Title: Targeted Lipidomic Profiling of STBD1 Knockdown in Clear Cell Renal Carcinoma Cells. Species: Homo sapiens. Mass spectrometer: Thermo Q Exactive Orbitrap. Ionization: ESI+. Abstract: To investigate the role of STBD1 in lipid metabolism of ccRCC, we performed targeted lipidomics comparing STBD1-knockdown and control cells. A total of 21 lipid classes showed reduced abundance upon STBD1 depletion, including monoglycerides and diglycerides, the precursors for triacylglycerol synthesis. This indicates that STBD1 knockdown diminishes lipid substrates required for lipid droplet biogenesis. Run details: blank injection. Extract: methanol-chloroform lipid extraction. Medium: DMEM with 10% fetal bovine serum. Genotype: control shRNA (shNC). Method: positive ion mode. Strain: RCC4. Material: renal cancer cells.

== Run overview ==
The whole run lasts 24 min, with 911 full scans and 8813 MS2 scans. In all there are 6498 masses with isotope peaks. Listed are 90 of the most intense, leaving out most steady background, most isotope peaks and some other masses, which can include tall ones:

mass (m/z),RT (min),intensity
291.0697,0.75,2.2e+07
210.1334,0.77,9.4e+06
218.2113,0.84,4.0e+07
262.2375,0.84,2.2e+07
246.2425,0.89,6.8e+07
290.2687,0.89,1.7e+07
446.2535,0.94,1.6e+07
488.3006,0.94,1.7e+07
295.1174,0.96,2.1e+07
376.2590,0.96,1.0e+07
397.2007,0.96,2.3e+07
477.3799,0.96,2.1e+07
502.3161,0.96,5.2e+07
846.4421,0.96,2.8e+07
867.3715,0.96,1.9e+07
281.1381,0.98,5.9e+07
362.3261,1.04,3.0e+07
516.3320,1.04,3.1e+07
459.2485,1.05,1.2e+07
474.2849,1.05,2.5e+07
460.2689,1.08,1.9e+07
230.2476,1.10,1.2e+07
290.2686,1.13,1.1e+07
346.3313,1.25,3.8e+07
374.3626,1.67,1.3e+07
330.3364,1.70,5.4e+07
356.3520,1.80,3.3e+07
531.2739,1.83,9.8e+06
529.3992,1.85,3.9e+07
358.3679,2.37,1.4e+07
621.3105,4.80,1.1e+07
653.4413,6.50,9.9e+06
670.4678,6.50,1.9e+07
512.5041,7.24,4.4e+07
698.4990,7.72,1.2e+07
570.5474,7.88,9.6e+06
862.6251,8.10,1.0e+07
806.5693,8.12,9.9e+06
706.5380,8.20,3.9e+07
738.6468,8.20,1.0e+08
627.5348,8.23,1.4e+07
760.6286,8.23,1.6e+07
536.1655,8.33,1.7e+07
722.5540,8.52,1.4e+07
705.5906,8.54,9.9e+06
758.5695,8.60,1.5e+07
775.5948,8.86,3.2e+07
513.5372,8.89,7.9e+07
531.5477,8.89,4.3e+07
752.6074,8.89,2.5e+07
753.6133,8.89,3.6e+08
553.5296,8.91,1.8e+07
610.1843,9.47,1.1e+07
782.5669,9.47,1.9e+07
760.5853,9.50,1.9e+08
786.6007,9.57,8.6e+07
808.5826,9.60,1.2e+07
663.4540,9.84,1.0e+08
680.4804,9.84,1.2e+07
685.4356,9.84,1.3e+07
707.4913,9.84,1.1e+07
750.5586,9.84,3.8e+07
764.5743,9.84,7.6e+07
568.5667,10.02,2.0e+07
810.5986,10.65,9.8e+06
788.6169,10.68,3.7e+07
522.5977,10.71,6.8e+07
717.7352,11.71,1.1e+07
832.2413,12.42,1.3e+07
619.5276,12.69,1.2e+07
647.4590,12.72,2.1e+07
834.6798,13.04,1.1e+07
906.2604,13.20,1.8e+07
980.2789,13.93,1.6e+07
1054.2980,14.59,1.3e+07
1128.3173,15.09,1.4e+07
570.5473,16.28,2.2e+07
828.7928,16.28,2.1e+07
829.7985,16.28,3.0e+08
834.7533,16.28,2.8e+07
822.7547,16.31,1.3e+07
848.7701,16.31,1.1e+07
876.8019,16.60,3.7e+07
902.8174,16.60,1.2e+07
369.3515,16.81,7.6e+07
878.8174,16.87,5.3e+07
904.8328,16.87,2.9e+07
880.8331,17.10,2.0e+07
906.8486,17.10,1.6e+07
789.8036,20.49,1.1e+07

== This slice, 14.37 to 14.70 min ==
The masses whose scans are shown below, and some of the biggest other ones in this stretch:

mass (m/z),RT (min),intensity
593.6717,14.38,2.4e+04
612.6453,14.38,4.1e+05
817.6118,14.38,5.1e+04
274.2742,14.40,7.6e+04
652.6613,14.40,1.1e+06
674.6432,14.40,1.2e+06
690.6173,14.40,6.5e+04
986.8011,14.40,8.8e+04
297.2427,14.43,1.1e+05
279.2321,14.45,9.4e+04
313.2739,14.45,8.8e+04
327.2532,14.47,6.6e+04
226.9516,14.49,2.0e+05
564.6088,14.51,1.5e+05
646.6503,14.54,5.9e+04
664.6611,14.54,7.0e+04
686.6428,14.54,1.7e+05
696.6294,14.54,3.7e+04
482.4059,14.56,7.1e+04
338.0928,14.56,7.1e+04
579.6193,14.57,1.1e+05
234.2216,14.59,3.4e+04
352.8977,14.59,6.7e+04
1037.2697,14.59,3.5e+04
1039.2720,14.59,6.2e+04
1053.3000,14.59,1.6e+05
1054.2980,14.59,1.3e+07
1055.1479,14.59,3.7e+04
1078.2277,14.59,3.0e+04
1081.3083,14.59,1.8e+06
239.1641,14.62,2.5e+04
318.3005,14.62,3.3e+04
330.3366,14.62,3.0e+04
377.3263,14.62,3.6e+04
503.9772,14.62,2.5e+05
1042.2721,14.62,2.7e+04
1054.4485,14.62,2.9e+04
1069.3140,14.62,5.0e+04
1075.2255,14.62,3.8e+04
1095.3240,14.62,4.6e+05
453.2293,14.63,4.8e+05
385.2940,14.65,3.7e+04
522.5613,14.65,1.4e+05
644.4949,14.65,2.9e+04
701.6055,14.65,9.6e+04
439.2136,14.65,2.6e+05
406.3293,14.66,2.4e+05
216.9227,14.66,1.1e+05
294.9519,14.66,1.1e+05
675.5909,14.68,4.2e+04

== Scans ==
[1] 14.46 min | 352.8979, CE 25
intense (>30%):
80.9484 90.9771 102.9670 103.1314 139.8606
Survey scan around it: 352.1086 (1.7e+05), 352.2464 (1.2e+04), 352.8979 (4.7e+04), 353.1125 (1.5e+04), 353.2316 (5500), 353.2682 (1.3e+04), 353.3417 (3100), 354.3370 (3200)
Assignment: Likely inorganic or metal-containing ion. Confidence 0.65.

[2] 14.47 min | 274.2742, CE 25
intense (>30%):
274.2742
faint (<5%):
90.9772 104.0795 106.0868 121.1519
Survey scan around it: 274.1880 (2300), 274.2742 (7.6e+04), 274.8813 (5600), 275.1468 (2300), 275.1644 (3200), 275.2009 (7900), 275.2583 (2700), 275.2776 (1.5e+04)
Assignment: Ion formula probably C16H36NO2+.

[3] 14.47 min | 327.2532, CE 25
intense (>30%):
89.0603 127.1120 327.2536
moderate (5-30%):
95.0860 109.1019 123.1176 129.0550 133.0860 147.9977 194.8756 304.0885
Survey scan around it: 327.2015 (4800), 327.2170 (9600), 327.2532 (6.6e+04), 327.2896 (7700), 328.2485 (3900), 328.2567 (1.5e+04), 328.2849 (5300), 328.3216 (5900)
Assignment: The ion is C19H35O4+. A better scan would help confirm this. Confidence 0.98.
Peak formulas, by exact mass: 95.0860 C7H11+; 109.1019 C8H13+; 123.1176 C9H15+; 127.1120 C8H15O+; 129.0550 C6H9O3+; 327.2536 precursor

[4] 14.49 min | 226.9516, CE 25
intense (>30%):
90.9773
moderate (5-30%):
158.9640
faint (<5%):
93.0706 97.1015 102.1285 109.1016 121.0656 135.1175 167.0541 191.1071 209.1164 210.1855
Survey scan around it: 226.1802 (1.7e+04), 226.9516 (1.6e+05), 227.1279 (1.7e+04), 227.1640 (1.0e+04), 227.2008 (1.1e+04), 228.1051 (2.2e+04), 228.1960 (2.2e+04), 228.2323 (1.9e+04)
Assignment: Likely salt cluster ion. Confidence 0.97.

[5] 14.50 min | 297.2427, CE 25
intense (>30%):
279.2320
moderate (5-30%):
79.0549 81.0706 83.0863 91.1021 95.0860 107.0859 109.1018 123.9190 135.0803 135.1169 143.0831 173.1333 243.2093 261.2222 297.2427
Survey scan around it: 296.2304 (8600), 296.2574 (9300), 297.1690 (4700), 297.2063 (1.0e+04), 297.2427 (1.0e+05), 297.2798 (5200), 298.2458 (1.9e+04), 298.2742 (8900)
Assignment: The ion is C18H33O3+. Confidence 1.00.
Peak formulas, by exact mass: 79.0549 C6H7+; 81.0706 C6H9+; 83.0863 C6H11+; 95.0860 C7H11+; 107.0859 C8H11+; 109.1018 C8H13+; 135.0803 C9H11O+; 135.1169 C10H15+; 261.2222 C18H29O+ (2 H2O lost); 297.2427 precursor

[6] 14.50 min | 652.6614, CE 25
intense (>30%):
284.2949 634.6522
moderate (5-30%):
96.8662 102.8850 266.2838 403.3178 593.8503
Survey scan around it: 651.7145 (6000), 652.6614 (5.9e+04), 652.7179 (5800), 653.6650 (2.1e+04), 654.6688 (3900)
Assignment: The ion is C42H86NO3+. A better scan would help confirm this.

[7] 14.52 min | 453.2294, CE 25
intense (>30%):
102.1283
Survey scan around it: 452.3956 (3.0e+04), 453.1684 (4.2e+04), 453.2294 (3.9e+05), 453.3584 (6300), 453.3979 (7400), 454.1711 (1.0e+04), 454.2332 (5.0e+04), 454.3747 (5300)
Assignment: Fragments with one fitting formula: 102.1283 C6H16N+. No formula scored well. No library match.

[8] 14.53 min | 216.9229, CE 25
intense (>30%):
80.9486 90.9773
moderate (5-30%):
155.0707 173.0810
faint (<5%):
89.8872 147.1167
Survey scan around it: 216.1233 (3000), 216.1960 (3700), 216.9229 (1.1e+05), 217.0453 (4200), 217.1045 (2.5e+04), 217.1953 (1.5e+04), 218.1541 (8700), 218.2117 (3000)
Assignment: Probably not a sample metabolite as such: salt cluster ion, C2H2O4ClNa4+. Confidence 0.97.

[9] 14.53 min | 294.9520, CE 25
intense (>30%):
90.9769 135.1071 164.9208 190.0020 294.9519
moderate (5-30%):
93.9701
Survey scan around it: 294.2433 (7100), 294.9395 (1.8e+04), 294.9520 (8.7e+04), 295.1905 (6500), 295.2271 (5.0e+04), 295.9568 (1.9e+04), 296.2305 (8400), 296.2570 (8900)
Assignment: Likely inorganic or metal-containing ion. Confidence 0.65.

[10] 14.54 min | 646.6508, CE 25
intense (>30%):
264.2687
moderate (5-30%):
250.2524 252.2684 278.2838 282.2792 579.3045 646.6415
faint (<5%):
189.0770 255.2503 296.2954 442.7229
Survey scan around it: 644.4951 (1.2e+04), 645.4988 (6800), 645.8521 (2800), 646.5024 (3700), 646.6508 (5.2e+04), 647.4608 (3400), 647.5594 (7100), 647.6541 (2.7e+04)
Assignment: ceramide; Cer 18:1;O2/25:0; C43H85NO3; [M+H-H2O]+.

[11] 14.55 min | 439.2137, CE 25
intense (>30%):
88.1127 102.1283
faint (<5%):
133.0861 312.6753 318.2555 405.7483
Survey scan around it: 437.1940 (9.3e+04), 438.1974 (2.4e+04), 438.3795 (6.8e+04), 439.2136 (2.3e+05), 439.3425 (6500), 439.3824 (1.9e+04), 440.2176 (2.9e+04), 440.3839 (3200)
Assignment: Fragments with one fitting formula: 102.1283 C6H16N+, 88.1127 C5H14N+. No formula scored well. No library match.

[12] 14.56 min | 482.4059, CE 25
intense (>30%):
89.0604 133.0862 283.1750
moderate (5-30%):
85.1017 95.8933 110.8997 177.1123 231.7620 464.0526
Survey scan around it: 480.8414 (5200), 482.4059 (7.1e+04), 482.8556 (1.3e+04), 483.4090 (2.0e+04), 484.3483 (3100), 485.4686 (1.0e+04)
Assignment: [M+NH4]+ of C25H52O7; a weak lead is CCCCCCCCCCCCCOCCOCCOCCOCCOCCOCCO or something close to it. Confidence 0.52.
Ranked candidates for C25H52O7 [M+NH4]+: CCCCCCCCCCCCCOCCOCCOCCOCCOCCOCCO: 31%; not listed: 69%
Peak formulas, by exact mass: 85.1017 C6H13+

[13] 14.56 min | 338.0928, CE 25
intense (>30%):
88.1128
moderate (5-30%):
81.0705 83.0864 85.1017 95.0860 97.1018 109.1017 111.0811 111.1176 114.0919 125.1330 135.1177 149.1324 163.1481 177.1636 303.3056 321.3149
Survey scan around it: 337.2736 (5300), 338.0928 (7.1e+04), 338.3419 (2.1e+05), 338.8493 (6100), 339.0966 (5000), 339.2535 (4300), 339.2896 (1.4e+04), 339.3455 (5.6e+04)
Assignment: Fragments with one fitting formula: 135.1177 C10H15+, 125.1330 C9H17+, 114.0919 C6H12NO+, 111.1176 C8H15+, 111.0811 C7H11O+, 109.1017 C8H13+, 97.1018 C7H13+, 95.0860 C7H11+, 88.1128 C5H14N+, 85.1017 C6H13+, 83.0864 C6H11+, 81.0705 C6H9+. No formula scored well. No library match. The spectrum may be mixed.

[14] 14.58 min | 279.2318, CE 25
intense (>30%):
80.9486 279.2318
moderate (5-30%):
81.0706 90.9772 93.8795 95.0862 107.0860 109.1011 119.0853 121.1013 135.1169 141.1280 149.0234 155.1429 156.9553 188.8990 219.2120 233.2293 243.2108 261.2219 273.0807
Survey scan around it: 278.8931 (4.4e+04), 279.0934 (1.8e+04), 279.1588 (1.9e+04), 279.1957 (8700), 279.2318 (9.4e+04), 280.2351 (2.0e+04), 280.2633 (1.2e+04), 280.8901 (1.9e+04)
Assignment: The ion is C18H31O2+. A better scan would help confirm this.

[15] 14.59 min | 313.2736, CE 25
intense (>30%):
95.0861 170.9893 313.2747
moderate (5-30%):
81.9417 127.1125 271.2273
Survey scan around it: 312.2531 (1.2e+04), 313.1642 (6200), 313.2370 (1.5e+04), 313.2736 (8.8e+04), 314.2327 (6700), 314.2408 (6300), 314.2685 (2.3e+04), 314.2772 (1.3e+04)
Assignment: Ion formula probably C19H37O3+. Confidence 0.89.
Ranked candidates for C19H36O3 [M+H]+: methyl 17-oxooctadecanoate, COC(=O)CCCCCCCCCCCCCCCC(C)=O: 12%; methyl 14-oxooctadecanoate, CCCCC(=O)CCCCCCCCCCCCC(=O)OC: 7%; methyl 15-oxooctadecanoate, CCCC(=O)CCCCCCCCCCCCCC(=O)OC: 6%; not listed: 75%
Peak formulas, by exact mass: 95.0861 C7H11+; 127.1125 C8H15O+; 271.2273 C16H31O3+ (C3H6 lost); 313.2747 precursor

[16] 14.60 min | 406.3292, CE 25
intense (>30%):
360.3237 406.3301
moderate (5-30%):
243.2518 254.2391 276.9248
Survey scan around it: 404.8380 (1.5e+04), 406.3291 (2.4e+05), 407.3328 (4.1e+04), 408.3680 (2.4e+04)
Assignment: Ion formula probably C23H45NNaO3+. A better scan would help confirm this.

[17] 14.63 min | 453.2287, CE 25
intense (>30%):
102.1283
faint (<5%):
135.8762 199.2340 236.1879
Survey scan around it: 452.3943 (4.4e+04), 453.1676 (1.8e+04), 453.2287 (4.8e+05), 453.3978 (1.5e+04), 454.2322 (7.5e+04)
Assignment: Fragments with one fitting formula: 102.1283 C6H16N+. Formula candidates: C28H29N4O2+ 0.32. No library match.

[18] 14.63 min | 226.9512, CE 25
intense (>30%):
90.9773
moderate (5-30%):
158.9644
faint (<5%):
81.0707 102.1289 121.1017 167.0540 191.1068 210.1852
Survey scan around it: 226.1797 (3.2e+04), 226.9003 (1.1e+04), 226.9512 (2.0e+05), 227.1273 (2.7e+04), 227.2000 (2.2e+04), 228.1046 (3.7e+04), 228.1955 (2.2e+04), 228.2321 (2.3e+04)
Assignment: Likely salt cluster ion. Confidence 0.97.

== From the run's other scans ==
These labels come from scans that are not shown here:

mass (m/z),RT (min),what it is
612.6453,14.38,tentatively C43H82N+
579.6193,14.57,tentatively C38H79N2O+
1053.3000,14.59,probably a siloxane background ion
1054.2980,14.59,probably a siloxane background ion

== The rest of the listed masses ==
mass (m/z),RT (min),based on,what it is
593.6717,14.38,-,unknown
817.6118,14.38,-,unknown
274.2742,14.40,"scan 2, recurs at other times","tentatively C16H36NO2+ (perhaps background, or a peak's tail)"
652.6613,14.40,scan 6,"probably C42H86NO3+, which with 674.6432 and 690.6173 fits [M+H]+ of C42H85NO3"
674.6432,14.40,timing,probably [M+Na]+ of the molecule that gives 652.6613 (C42H85NO3)
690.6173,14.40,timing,probably [M+K]+ of the molecule that gives 652.6613 (C42H85NO3)
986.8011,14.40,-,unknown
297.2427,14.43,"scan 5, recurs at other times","C18H33O3+ (perhaps background, or a peak's tail)"
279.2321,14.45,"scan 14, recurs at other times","probably C18H31O2+ (perhaps background, or a peak's tail)"
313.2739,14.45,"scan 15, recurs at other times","tentatively C19H37O3+ (perhaps background, or a peak's tail)"
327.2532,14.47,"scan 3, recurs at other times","probably C19H35O4+ (perhaps background, or a peak's tail)"
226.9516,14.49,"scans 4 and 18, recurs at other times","probably a salt cluster ion (perhaps background, or a peak's tail)"
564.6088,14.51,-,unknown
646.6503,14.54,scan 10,"Cer 18:1;O2/25:0, C43H85NO3 [M+H-H2O]+"
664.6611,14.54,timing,probably [M+H]+ of the molecule that gives 646.6503 (Cer 18:1;O2/25:0)
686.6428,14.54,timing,probably [M+Na]+ of the molecule that gives 646.6503 (Cer 18:1;O2/25:0)
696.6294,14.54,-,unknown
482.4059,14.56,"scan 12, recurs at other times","tentatively CCCCCCCCCCCCCOCCOCCOCCOCCOCCOCCO or an isomer, C25H52O7 [M+NH4]+, usually a lab contaminant (perhaps background, or a peak's tail)"
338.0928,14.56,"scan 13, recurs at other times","unknown (perhaps background, or a peak's tail)"
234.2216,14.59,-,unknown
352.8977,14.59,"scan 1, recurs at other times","probably an inorganic or metal-containing ion (perhaps background, or a peak's tail)"
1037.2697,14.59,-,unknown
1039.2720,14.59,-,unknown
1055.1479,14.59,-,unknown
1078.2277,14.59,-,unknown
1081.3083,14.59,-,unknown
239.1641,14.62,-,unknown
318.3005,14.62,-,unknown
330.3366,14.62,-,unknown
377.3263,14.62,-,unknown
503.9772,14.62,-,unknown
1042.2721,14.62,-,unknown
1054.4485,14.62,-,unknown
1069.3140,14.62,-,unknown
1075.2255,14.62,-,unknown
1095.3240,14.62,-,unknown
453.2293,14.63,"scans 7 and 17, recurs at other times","unknown (perhaps background, or a peak's tail)"
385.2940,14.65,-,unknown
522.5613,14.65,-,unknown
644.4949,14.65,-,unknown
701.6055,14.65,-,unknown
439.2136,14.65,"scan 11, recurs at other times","unknown (perhaps background, or a peak's tail)"
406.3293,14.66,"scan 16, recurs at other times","tentatively C23H45NNaO3+ (perhaps background, or a peak's tail)"
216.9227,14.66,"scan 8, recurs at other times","probably a salt cluster ion (perhaps background, or a peak's tail)"
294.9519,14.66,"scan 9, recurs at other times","probably an inorganic or metal-containing ion (perhaps background, or a peak's tail)"
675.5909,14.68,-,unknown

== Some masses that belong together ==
- At 14.40 min, 3 masses probably come from one molecule, C42H85NO3: 652.6613 [M+H]+, 674.6432 [M+Na]+ and 690.6173 [M+K]+.
- At 14.54 min, 3 masses probably come from one molecule, Cer 18:1;O2/25:0 (C43H85NO3): 646.6503 [M+H-H2O]+, 664.6611 [M+H]+ and 686.6428 [M+Na]+.